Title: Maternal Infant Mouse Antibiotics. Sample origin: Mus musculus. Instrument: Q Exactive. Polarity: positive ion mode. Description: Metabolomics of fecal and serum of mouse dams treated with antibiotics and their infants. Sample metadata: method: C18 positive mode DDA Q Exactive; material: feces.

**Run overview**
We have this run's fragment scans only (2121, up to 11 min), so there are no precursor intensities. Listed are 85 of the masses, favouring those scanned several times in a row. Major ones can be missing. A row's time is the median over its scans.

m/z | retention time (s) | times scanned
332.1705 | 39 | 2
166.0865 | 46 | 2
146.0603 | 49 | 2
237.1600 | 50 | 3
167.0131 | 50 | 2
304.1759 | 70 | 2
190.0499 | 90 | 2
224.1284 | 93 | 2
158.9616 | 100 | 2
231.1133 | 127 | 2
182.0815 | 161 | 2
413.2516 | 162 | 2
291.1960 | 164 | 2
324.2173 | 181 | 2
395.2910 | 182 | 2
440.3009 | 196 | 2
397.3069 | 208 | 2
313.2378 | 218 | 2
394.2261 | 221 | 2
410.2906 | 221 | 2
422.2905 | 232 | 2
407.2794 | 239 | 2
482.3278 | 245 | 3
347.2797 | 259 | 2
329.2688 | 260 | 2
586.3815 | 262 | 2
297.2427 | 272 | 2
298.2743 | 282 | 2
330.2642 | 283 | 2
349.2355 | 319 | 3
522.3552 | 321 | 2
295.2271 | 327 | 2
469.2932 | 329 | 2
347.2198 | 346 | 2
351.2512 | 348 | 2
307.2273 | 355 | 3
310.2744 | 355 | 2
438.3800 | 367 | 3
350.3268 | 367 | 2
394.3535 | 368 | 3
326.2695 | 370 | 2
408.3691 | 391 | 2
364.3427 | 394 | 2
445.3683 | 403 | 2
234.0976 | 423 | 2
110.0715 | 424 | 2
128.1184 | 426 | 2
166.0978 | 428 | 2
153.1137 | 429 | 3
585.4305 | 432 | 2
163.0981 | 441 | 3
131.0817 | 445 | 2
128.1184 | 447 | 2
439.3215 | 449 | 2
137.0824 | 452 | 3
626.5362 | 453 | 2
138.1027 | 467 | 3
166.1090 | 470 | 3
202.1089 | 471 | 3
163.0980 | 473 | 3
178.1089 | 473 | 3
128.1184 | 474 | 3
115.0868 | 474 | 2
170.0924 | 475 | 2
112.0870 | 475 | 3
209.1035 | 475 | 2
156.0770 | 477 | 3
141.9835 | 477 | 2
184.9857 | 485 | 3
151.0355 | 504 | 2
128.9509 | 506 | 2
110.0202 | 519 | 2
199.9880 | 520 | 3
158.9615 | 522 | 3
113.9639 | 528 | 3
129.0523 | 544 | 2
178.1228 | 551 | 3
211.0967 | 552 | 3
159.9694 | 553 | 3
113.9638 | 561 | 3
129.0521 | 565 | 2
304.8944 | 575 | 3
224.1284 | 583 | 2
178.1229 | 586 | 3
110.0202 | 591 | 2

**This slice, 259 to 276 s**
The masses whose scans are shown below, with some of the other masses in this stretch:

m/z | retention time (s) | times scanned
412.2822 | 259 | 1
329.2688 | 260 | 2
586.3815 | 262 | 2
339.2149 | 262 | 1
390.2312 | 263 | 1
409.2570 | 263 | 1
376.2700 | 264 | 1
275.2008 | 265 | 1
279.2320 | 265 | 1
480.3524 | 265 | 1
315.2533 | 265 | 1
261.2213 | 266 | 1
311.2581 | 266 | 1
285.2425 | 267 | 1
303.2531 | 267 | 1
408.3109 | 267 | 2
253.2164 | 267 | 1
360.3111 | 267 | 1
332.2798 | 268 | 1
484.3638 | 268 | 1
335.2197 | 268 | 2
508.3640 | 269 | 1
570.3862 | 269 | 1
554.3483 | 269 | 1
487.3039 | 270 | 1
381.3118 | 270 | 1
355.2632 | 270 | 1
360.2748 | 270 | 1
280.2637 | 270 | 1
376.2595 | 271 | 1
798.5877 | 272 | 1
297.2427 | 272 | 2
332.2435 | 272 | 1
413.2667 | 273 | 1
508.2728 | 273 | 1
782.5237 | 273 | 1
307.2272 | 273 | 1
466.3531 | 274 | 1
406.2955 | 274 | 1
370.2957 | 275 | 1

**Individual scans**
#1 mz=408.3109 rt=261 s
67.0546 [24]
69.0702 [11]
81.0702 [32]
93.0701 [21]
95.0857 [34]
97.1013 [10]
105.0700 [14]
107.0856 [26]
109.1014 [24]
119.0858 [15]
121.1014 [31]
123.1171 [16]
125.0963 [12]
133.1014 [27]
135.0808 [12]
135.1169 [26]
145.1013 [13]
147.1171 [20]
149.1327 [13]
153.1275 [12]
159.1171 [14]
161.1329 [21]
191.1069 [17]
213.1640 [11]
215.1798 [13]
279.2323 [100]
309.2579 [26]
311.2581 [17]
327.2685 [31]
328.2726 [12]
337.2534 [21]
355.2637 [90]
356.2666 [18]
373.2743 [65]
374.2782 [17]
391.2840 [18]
Composition C24H42NO4+; not identified further.
Peak assignments:
- 67.0546 C5H7+
- 69.0702 C5H9+
- 81.0702 C6H9+
- 93.0701 C7H9+
- 95.0857 C7H11+
- 97.1013 C7H13+
- 105.0700 C8H9+
- 107.0856 C8H11+
- 109.1014 C8H13+
- 119.0858 C9H11+
- 123.1171 C9H15+
- 125.0963 C8H13O+
- 135.0808 C9H11O+
- 145.1013 C11H13+
- 147.1171 C11H15+
- 149.1327 C11H17+
- 153.1275 C10H17O+
- 159.1171 C12H15+
- 161.1329 C12H17+
- 191.1069 C12H15O2+
- 213.1640 C16H21+
- 215.1798 C16H23+
- 279.2323 C18H31O2+
- 309.2579 C23H33+
- 311.2581 C19H35O3+
- 327.2685 C23H35O+
- 337.2534 C24H33O+
- 355.2637 C24H35O2+
- 373.2743 C24H37O3+
- 391.2840 C24H39O4+

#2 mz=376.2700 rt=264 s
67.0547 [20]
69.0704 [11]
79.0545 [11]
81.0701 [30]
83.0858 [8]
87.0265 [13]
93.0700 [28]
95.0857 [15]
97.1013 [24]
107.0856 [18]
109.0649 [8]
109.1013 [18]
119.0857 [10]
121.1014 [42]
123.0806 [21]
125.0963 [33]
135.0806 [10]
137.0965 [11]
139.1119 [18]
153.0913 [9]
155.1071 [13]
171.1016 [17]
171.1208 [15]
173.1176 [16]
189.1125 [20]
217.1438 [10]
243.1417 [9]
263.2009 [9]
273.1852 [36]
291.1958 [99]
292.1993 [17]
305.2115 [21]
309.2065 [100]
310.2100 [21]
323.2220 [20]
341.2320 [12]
Ion C19H38NO6+, likely [M+NH4]+ of C19H34O6; structure open.
Peak assignments:
- 67.0547 C5H7+
- 69.0704 C5H9+
- 79.0545 C6H7+
- 81.0701 C6H9+
- 83.0858 C6H11+
- 93.0700 C7H9+
- 95.0857 C7H11+
- 97.1013 C7H13+
- 107.0856 C8H11+
- 109.0649 C7H9O+
- 109.1013 C8H13+
- 119.0857 C9H11+
- 123.0806 C8H11O+
- 125.0963 C8H13O+
- 135.0806 C9H11O+
- 137.0965 C9H13O+
- 139.1119 C9H15O+
- 153.0913 C9H13O2+
- 155.1071 C9H15O2+
- 171.1016 C9H15O3+
- 173.1176 C9H17O3+
- 189.1125 C9H17O4+
- 217.1438 C11H21O4+
- 263.2009 C17H27O2+
- 273.1852 C18H25O2+
- 291.1958 C18H27O3+
- 305.2115 C19H29O3+
- 309.2065 C18H29O4+
- 323.2220 C19H31O4+
- 341.2320 C19H33O5+

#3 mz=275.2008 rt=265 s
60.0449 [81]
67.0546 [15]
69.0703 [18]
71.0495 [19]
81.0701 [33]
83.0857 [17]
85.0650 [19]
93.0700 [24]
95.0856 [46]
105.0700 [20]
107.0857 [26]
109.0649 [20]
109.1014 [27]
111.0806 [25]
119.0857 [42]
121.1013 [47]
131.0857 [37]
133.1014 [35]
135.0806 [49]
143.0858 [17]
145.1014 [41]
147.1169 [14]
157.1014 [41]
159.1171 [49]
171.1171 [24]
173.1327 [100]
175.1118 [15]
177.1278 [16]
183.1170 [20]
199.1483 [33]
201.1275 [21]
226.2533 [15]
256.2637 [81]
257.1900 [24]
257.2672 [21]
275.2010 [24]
Composition C18H27O2+; not identified further. Possibly formed in the source.
Peak assignments:
- 67.0546 C5H7+
- 69.0703 C5H9+
- 71.0495 C4H7O+
- 81.0701 C6H9+
- 83.0857 C6H11+
- 85.0650 C5H9O+
- 93.0700 C7H9+
- 95.0856 C7H11+
- 105.0700 C8H9+
- 107.0857 C8H11+
- 109.0649 C7H9O+
- 109.1014 C8H13+
- 111.0806 C7H11O+
- 119.0857 C9H11+
- 131.0857 C10H11+
- 135.0806 C9H11O+
- 143.0858 C11H11+
- 145.1014 C11H13+
- 147.1169 C11H15+
- 157.1014 C12H13+
- 159.1171 C12H15+
- 171.1171 C13H15+
- 173.1327 C13H17+
- 175.1118 C12H15O+
- 177.1278 C12H17O+
- 199.1483 C15H19+
- 201.1275 C14H17O+
- 257.1900 C18H25O+
- 275.2010 C18H27O2+ (precursor)

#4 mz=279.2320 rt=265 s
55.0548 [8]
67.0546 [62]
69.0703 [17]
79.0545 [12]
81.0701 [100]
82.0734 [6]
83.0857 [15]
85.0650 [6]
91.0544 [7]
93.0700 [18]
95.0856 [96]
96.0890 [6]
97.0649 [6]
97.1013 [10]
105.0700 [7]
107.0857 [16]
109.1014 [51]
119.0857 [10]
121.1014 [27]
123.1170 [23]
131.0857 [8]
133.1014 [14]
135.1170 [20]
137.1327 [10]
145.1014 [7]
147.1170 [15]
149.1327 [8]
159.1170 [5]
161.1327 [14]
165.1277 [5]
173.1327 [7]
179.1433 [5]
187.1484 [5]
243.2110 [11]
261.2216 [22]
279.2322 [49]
Composition C18H31O2+; not identified further.
Peak assignments:
- 55.0548 C4H7+
- 67.0546 C5H7+
- 69.0703 C5H9+
- 79.0545 C6H7+
- 81.0701 C6H9+
- 83.0857 C6H11+
- 85.0650 C5H9O+
- 91.0544 C7H7+
- 93.0700 C7H9+
- 95.0856 C7H11+
- 97.0649 C6H9O+
- 97.1013 C7H13+
- 105.0700 C8H9+
- 107.0857 C8H11+
- 109.1014 C8H13+
- 119.0857 C9H11+
- 123.1170 C9H15+
- 131.0857 C10H11+
- 137.1327 C10H17+
- 145.1014 C11H13+
- 147.1170 C11H15+
- 149.1327 C11H17+
- 161.1327 C12H17+
- 165.1277 C11H17O+
- 179.1433 C12H19O+
- 243.2110 C18H27+
- 261.2216 C18H29O+
- 279.2322 C18H31O2+ (precursor)

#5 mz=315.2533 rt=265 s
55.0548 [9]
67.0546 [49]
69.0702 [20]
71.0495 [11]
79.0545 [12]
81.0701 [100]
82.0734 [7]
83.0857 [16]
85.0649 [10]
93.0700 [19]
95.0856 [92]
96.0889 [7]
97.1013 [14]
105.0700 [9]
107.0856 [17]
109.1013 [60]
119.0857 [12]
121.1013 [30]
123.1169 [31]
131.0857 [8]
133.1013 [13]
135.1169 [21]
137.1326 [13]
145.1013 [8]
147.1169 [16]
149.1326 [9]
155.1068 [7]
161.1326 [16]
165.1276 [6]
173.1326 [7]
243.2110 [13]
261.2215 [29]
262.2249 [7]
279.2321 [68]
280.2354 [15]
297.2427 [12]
Ion C18H35O4+, likely [M+H]+ of C18H34O4; structure open.
Peak assignments:
- 55.0548 C4H7+
- 67.0546 C5H7+
- 69.0702 C5H9+
- 71.0495 C4H7O+
- 79.0545 C6H7+
- 81.0701 C6H9+
- 83.0857 C6H11+
- 85.0649 C5H9O+
- 93.0700 C7H9+
- 95.0856 C7H11+
- 97.1013 C7H13+
- 105.0700 C8H9+
- 107.0856 C8H11+
- 109.1013 C8H13+
- 119.0857 C9H11+
- 123.1169 C9H15+
- 131.0857 C10H11+
- 137.1326 C10H17+
- 145.1013 C11H13+
- 147.1169 C11H15+
- 149.1326 C11H17+
- 155.1068 C9H15O2+
- 161.1326 C12H17+
- 165.1276 C11H17O+
- 173.1326 C13H17+
- 243.2110 C18H27+
- 261.2215 C18H29O+
- 279.2321 C18H31O2+
- 297.2427 C18H33O3+
Ranked candidates for C18H34O4 [M+H]+:
- 18-hydroxy-(9,10)-epoxy-octadecanoate, O=C(O)CCCCCCCC1OC1CCCCCCCCO (10%)
- none of these (90%)

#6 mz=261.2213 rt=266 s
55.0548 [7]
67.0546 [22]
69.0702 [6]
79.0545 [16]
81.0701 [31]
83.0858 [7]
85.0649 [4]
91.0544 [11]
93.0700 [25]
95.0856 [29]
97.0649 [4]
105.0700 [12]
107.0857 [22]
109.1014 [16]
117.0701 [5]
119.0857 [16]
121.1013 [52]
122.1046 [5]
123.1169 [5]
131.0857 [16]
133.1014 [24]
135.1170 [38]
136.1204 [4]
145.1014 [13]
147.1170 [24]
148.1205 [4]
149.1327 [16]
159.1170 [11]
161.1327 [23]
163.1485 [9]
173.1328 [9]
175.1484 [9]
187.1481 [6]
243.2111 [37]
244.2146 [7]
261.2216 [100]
Composition C18H29O+; not identified further.
Peak assignments:
- 55.0548 C4H7+
- 67.0546 C5H7+
- 69.0702 C5H9+
- 79.0545 C6H7+
- 81.0701 C6H9+
- 83.0858 C6H11+
- 85.0649 C5H9O+
- 91.0544 C7H7+
- 93.0700 C7H9+
- 95.0856 C7H11+
- 97.0649 C6H9O+
- 105.0700 C8H9+
- 107.0857 C8H11+
- 109.1014 C8H13+
- 117.0701 C9H9+
- 119.0857 C9H11+
- 123.1169 C9H15+
- 131.0857 C10H11+
- 145.1014 C11H13+
- 147.1170 C11H15+
- 149.1327 C11H17+
- 159.1170 C12H15+
- 161.1327 C12H17+
- 163.1485 C12H19+
- 173.1328 C13H17+
- 175.1484 C13H19+
- 187.1481 C14H19+
- 243.2111 C18H27+
- 261.2216 C18H29O+ (precursor)

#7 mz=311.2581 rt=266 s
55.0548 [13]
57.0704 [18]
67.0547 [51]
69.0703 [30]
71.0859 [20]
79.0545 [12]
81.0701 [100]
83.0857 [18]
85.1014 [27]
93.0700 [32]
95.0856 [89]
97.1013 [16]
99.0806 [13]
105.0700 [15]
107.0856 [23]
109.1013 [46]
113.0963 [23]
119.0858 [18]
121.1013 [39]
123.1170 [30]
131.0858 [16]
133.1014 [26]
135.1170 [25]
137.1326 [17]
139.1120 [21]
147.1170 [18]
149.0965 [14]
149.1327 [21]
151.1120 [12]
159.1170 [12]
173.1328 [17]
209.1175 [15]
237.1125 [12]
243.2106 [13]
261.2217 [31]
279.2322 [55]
The ion is best explained as C19H35O3+.
Peak assignments:
- 55.0548 C4H7+
- 57.0704 C4H9+
- 67.0547 C5H7+
- 69.0703 C5H9+
- 71.0859 C5H11+
- 79.0545 C6H7+
- 81.0701 C6H9+
- 83.0857 C6H11+
- 85.1014 C6H13+
- 93.0700 C7H9+
- 95.0856 C7H11+
- 97.1013 C7H13+
- 99.0806 C6H11O+
- 105.0700 C8H9+
- 107.0856 C8H11+
- 109.1013 C8H13+
- 113.0963 C7H13O+
- 119.0858 C9H11+
- 123.1170 C9H15+
- 131.0858 C10H11+
- 137.1326 C10H17+
- 139.1120 C9H15O+
- 147.1170 C11H15+
- 149.0965 C10H13O+
- 149.1327 C11H17+
- 151.1120 C10H15O+
- 159.1170 C12H15+
- 243.2106 C18H27+
- 261.2217 C18H29O+
- 279.2322 C18H31O2+

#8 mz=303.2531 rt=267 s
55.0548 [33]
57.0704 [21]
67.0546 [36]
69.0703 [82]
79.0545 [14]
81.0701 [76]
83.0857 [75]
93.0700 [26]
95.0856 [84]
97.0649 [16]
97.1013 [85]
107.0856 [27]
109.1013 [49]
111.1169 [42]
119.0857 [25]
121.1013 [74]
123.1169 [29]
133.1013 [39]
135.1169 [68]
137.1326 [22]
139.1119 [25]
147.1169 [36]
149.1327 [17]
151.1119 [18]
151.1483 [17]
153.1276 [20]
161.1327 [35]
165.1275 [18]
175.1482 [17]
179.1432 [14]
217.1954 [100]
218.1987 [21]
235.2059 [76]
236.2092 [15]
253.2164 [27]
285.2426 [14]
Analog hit: Nephrosteranic acid | CCCCCCCCCCCC1OC(=O)C(C)C1C(=O)O | [M+H]+ | delta +4.0313 | +H4. That gives C17H34O4 ([M+H]+). The formula is firmer than the structure.
Peak assignments:
- 55.0548 C4H7+
- 57.0704 C4H9+
- 67.0546 C5H7+
- 69.0703 C5H9+
- 79.0545 C6H7+
- 81.0701 C6H9+
- 83.0857 C6H11+
- 93.0700 C7H9+
- 95.0856 C7H11+
- 97.0649 C6H9O+
- 97.1013 C7H13+
- 107.0856 C8H11+
- 109.1013 C8H13+
- 111.1169 C8H15+
- 119.0857 C9H11+
- 123.1169 C9H15+
- 137.1326 C10H17+
- 147.1169 C11H15+
- 149.1327 C11H17+
- 151.1119 C10H15O+
- 151.1483 C11H19+
- 161.1327 C12H17+
- 217.1954 C16H25+
- 235.2059 C16H27O+
- 285.2426 C17H33O3+

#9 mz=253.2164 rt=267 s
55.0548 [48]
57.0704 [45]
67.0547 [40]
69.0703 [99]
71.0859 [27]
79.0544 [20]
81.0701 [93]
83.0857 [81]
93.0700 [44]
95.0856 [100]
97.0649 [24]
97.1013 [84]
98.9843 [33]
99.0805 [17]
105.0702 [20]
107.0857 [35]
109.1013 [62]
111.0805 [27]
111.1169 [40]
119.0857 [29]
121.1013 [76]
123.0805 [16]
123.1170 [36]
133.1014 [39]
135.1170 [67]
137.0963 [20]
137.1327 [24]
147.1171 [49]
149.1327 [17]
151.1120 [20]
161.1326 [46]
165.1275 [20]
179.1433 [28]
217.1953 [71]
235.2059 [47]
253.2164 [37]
Composition C16H29O2+; not identified further.
Peak assignments:
- 55.0548 C4H7+
- 57.0704 C4H9+
- 67.0547 C5H7+
- 69.0703 C5H9+
- 71.0859 C5H11+
- 79.0544 C6H7+
- 81.0701 C6H9+
- 83.0857 C6H11+
- 93.0700 C7H9+
- 95.0856 C7H11+
- 97.0649 C6H9O+
- 97.1013 C7H13+
- 99.0805 C6H11O+
- 105.0702 C8H9+
- 107.0857 C8H11+
- 109.1013 C8H13+
- 111.0805 C7H11O+
- 111.1169 C8H15+
- 119.0857 C9H11+
- 123.0805 C8H11O+
- 123.1170 C9H15+
- 137.0963 C9H13O+
- 137.1327 C10H17+
- 149.1327 C11H17+
- 151.1120 C10H15O+
- 165.1275 C11H17O+
- 179.1433 C12H19O+
- 217.1953 C16H25+
- 235.2059 C16H27O+
- 253.2164 C16H29O2+ (precursor)

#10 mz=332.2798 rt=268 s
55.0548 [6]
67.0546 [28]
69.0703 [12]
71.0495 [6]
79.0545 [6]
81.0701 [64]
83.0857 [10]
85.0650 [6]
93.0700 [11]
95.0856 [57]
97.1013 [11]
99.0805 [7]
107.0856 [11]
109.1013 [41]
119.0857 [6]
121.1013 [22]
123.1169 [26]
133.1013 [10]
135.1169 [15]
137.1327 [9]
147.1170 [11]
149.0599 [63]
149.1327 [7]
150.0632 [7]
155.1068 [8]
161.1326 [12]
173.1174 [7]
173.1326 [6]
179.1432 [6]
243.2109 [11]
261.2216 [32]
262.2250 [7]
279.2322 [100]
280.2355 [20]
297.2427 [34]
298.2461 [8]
Appears at about the same time as scan 5, and together they fit one molecule, C18H34O4, as [M+H]+ there and [M+NH4]+ here. The ion is then C18H38NO4+.
Peak assignments:
- 55.0548 C4H7+
- 67.0546 C5H7+
- 69.0703 C5H9+
- 71.0495 C4H7O+
- 79.0545 C6H7+
- 81.0701 C6H9+
- 83.0857 C6H11+
- 85.0650 C5H9O+
- 93.0700 C7H9+
- 95.0856 C7H11+
- 97.1013 C7H13+
- 99.0805 C6H11O+
- 107.0856 C8H11+
- 109.1013 C8H13+
- 119.0857 C9H11+
- 123.1169 C9H15+
- 137.1327 C10H17+
- 147.1170 C11H15+
- 149.1327 C11H17+
- 155.1068 C9H15O2+
- 161.1326 C12H17+
- 173.1174 C9H17O3+
- 173.1326 C13H17+
- 179.1432 C12H19O+
- 243.2109 C18H27+
- 261.2216 C18H29O+
- 279.2322 C18H31O2+
- 297.2427 C18H33O3+

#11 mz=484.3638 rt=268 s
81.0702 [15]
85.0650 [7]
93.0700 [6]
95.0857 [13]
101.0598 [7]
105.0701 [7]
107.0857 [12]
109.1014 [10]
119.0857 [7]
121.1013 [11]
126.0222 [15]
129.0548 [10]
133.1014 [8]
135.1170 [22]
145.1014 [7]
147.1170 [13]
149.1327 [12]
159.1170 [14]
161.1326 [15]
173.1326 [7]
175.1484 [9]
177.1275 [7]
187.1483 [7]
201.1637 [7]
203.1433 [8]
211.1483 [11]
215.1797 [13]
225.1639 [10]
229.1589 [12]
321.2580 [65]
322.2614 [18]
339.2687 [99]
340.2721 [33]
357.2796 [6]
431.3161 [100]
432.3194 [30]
Ion C27H50NO6+, likely [M+NH4]+ of C27H46O6; structure open.
Peak assignments:
- 81.0702 C6H9+
- 85.0650 C5H9O+
- 93.0700 C7H9+
- 95.0857 C7H11+
- 101.0598 C5H9O2+
- 105.0701 C8H9+
- 107.0857 C8H11+
- 109.1014 C8H13+
- 119.0857 C9H11+
- 129.0548 C6H9O3+
- 145.1014 C11H13+
- 147.1170 C11H15+
- 149.1327 C11H17+
- 159.1170 C12H15+
- 161.1326 C12H17+
- 173.1326 C13H17+
- 175.1484 C13H19+
- 177.1275 C12H17O+
- 187.1483 C14H19+
- 201.1637 C15H21+
- 203.1433 C14H19O+
- 211.1483 C16H19+
- 215.1797 C16H23+
- 225.1639 C17H21+
- 229.1589 C16H21O+
- 321.2580 C24H33+
- 339.2687 C24H35O+
- 357.2796 C24H37O2+
- 431.3161 C27H43O4+
Ranked candidates for C27H46O6 [M+NH4]+:
- CC(CCC(=O)OCC(O)CO)C1CCC2C3CCC4CC(O)CCC4(C)C3CC(O)C12C (in silico) (8%)
- CC(CCC(=O)OCC(O)CO)C1CCC2C3C(O)CC4CC(O)CCC4(C)C3CCC12C (in silico) (3%)
- none of these (89%)

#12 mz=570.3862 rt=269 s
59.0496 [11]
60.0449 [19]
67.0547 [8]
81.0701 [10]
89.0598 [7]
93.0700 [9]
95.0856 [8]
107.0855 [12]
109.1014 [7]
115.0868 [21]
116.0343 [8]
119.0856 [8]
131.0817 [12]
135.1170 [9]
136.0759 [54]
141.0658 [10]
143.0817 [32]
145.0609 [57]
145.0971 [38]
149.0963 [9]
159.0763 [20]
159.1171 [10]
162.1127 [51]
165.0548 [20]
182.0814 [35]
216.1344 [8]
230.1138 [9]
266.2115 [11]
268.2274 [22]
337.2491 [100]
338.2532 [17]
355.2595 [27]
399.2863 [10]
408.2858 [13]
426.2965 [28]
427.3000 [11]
Fragments with one fitting formula: 162.1127 C7H16NO3+, 159.1171 C12H15+, 159.0763 C6H11N2O3+, 149.0963 C10H13O+, 145.0971 C6H13N2O2+, 145.0609 C5H9N2O3+, 143.0817 C6H11N2O2+, 141.0658 C6H9N2O2+, 136.0759 C8H10NO+, 131.0817 C5H11N2O2+, 119.0856 C9H11+, 116.0343 C4H6NO3+, 115.0868 C5H11N2O+, 109.1014 C8H13+, 107.0855 C8H11+, 95.0856 C7H11+, 93.0700 C7H9+, 89.0598 C4H9O2+, 81.0701 C6H9+, 67.0547 C5H7+, 60.0449 C2H6NO+, 59.0496 C3H7O+. Candidate ion formulas, none certain: C28H52N5O7+, score 0.35.

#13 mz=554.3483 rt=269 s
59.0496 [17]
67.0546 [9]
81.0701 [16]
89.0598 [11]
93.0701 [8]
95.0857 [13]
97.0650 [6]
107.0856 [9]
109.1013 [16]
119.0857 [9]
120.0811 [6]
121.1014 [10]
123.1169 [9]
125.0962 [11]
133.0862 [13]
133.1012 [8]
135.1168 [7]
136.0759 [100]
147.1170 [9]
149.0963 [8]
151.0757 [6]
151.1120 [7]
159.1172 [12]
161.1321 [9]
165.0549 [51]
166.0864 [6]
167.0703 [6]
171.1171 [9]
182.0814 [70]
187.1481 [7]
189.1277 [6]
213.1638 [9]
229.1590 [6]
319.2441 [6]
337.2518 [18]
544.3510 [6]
Ion C33H48NO6+, likely [M+H]+ of C33H47NO6; structure open.
Peak assignments:
- 59.0496 C3H7O+
- 67.0546 C5H7+
- 81.0701 C6H9+
- 93.0701 C7H9+
- 95.0857 C7H11+
- 97.0650 C6H9O+
- 107.0856 C8H11+
- 109.1013 C8H13+
- 119.0857 C9H11+
- 120.0811 C8H10N+
- 123.1169 C9H15+
- 125.0962 C8H13O+
- 136.0759 C8H10NO+
- 147.1170 C11H15+
- 149.0963 C10H13O+
- 151.0757 C9H11O2+
- 151.1120 C10H15O+
- 159.1172 C12H15+
- 161.1321 C12H17+
- 165.0549 C9H9O3+
- 166.0864 C9H12NO2+
- 167.0703 C9H11O3+
- 171.1171 C13H15+
- 182.0814 C9H12NO3+
- 187.1481 C14H19+
- 189.1277 C13H17O+
- 213.1638 C16H21+
- 229.1590 C16H21O+

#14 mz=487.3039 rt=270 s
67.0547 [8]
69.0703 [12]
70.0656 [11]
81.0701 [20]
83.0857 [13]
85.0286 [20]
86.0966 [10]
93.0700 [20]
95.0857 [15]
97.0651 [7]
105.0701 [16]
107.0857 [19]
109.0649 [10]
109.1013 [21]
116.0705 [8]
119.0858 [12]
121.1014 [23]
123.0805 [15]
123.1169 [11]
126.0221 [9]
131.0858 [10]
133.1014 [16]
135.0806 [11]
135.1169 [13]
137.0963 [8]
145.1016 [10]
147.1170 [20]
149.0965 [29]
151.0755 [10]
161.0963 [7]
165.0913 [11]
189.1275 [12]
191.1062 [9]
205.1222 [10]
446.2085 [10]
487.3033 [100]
Fragments with one fitting formula: 165.0913 C10H13O2+, 149.0965 C10H13O+, 147.1170 C11H15+, 145.1016 C11H13+, 137.0963 C9H13O+, 135.0806 C9H11O+, 131.0858 C10H11+, 123.1169 C9H15+, 123.0805 C8H11O+, 119.0858 C9H11+, 116.0705 C5H10NO2+, 109.1013 C8H13+, 109.0649 C7H9O+, 107.0857 C8H11+, 105.0701 C8H9+, 97.0651 C6H9O+, 95.0857 C7H11+, 93.0700 C7H9+, 86.0966 C5H12N+, 85.0286 C4H5O2+, 83.0857 C6H11+, 81.0701 C6H9+, 70.0656 C4H8N+, 69.0703 C5H9+, 67.0547 C5H7+.

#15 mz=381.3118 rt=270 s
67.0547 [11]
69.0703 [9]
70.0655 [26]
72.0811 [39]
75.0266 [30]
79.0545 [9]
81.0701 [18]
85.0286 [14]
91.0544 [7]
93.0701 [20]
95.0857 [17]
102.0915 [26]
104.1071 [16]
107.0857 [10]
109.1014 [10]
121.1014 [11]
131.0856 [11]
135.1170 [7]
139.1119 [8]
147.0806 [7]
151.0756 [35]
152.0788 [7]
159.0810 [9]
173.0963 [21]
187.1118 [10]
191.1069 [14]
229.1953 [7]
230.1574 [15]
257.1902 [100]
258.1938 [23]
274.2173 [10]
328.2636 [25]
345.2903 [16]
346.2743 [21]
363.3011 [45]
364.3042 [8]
Best ion formula, uncertain: C22H41N2O3+.
Peak assignments:
- 67.0547 C5H7+
- 69.0703 C5H9+
- 70.0655 C4H8N+
- 72.0811 C4H10N+
- 79.0545 C6H7+
- 81.0701 C6H9+
- 85.0286 C4H5O2+
- 91.0544 C7H7+
- 93.0701 C7H9+
- 95.0857 C7H11+
- 102.0915 C5H12NO+
- 104.1071 C5H14NO+
- 107.0857 C8H11+
- 109.1014 C8H13+
- 131.0856 C10H11+
- 139.1119 C9H15O+
- 147.0806 C10H11O+
- 151.0756 C9H11O2+
- 159.0810 C11H11O+
- 173.0963 C12H13O+
- 187.1118 C13H15O+
- 191.1069 C12H15O2+
- 328.2636 C22H34NO+
- 345.2903 C22H37N2O+
- 346.2743 C22H36NO2+
- 363.3011 C22H39N2O2+

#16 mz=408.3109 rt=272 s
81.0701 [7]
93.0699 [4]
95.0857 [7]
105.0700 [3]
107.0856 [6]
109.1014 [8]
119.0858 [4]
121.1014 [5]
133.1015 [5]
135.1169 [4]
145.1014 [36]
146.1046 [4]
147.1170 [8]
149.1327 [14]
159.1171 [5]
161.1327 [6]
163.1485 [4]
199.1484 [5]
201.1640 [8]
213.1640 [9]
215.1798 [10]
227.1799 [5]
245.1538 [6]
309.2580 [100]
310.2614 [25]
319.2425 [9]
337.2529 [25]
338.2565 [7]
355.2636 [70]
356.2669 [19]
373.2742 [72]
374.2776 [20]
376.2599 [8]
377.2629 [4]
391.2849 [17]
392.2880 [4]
Level 3: C24H38O4 | [M+NH4]+ | 12-Ketolithocholic acid or isomer | CC(CCC(=O)O)C1CCC2C3CCC4CC(O)CCC4(C)C3CC(=O)C12C.
Peak assignments:
- 81.0701 C6H9+
- 93.0699 C7H9+
- 95.0857 C7H11+
- 105.0700 C8H9+
- 107.0856 C8H11+
- 109.1014 C8H13+
- 119.0858 C9H11+
- 145.1014 C11H13+
- 147.1170 C11H15+
- 149.1327 C11H17+
- 159.1171 C12H15+
- 161.1327 C12H17+
- 163.1485 C12H19+
- 199.1484 C15H19+
- 201.1640 C15H21+
- 213.1640 C16H21+
- 215.1798 C16H23+
- 309.2580 C23H33+
- 337.2529 C24H33O+
- 355.2636 C24H35O2+
- 373.2742 C24H37O3+
- 391.2849 C24H39O4+

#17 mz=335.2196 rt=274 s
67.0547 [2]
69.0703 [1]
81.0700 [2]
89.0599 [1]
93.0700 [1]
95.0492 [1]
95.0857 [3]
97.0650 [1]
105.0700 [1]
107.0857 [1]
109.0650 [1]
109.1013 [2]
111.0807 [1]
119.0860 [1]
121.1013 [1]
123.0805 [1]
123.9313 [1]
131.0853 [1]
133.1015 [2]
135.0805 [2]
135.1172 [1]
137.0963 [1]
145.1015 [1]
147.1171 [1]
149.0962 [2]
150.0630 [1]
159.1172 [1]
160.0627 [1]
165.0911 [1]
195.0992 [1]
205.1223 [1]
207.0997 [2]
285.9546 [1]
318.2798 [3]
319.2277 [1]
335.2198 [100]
Best ion formula, uncertain: C18H32NaO4+. A better scan would help confirm this.
Peak assignments:
- 67.0547 C5H7+
- 69.0703 C5H9+
- 81.0700 C6H9+
- 93.0700 C7H9+
- 95.0492 C6H7O+
- 95.0857 C7H11+
- 97.0650 C6H9O+
- 105.0700 C8H9+
- 107.0857 C8H11+
- 109.0650 C7H9O+
- 109.1013 C8H13+
- 111.0807 C7H11O+
- 119.0860 C9H11+
- 123.0805 C8H11O+
- 131.0853 C10H11+
- 135.0805 C9H11O+
- 137.0963 C9H13O+
- 145.1015 C11H13+
- 147.1171 C11H15+
- 149.0962 C10H13O+
- 159.1172 C12H15+
- 165.0911 C10H13O2+
- 195.0992 C9H16NaO3+
- 207.0997 C10H16NaO3+
- 335.2198 C18H32NaO4+ (precursor)

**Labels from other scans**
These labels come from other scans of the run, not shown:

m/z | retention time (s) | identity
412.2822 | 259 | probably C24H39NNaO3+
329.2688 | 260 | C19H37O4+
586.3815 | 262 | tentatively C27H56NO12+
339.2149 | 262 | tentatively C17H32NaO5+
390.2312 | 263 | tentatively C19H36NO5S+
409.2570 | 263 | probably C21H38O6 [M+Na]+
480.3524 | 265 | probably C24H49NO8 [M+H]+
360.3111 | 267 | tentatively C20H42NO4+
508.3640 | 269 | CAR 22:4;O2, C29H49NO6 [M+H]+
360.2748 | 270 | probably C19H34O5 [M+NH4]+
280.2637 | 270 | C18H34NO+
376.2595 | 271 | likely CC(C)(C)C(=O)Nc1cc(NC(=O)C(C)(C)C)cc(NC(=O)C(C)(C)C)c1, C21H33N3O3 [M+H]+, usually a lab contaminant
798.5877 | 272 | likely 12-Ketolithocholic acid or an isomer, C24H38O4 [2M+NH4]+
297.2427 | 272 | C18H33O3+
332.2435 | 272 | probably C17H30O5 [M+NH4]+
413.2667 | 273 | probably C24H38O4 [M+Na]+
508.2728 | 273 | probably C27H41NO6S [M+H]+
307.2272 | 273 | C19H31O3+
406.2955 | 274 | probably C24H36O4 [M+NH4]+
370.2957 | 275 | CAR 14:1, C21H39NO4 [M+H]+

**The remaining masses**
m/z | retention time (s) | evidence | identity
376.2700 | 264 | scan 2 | probably C19H34O6 [M+NH4]+
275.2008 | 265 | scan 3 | C18H27O2+
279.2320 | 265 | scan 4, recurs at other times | C18H31O2+ (perhaps background, or a peak's tail)
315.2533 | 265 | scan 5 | probably C18H34O4 [M+H]+
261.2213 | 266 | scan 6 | C18H29O+
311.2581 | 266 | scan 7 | C19H35O3+
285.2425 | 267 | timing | probably [M+H-H2O]+ of the molecule that gives 303.2531 (C17H34O4)
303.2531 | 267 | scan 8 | probably C17H34O4 [M+H]+
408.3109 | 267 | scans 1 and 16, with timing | probably [M+NH4]+ of the molecule that gives 798.5877 (likely 12-Ketolithocholic acid or an isomer)
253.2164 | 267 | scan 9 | C16H29O2+
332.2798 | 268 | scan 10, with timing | probably [M+NH4]+ of the molecule that gives 315.2533 (C18H34O4)
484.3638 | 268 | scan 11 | probably C27H46O6 [M+NH4]+
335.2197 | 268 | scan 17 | tentatively C18H32NaO4+
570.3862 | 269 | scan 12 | no label
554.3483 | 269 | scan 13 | probably C33H47NO6 [M+H]+
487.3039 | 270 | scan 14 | no label
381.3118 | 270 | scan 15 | tentatively C22H41N2O3+
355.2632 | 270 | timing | probably [M+H-2H2O]+ of the molecule that gives 798.5877 (likely 12-Ketolithocholic acid or an isomer)
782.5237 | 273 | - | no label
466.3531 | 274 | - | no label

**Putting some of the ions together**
- At 265 s, 2 masses probably come from one molecule, C18H34O4: 315.2533 [M+H]+ and 332.2798 [M+NH4]+.
- At 267 s, 2 masses probably come from one molecule, C17H34O4: 303.2531 [M+H]+ and 285.2425 [M+H-H2O]+.
- At 272 s, 3 masses probably come from one molecule, likely 12-Ketolithocholic acid or an isomer (C24H38O4): 798.5877 [2M+NH4]+, 408.3109 [M+NH4]+ and 355.2632 [M+H-2H2O]+.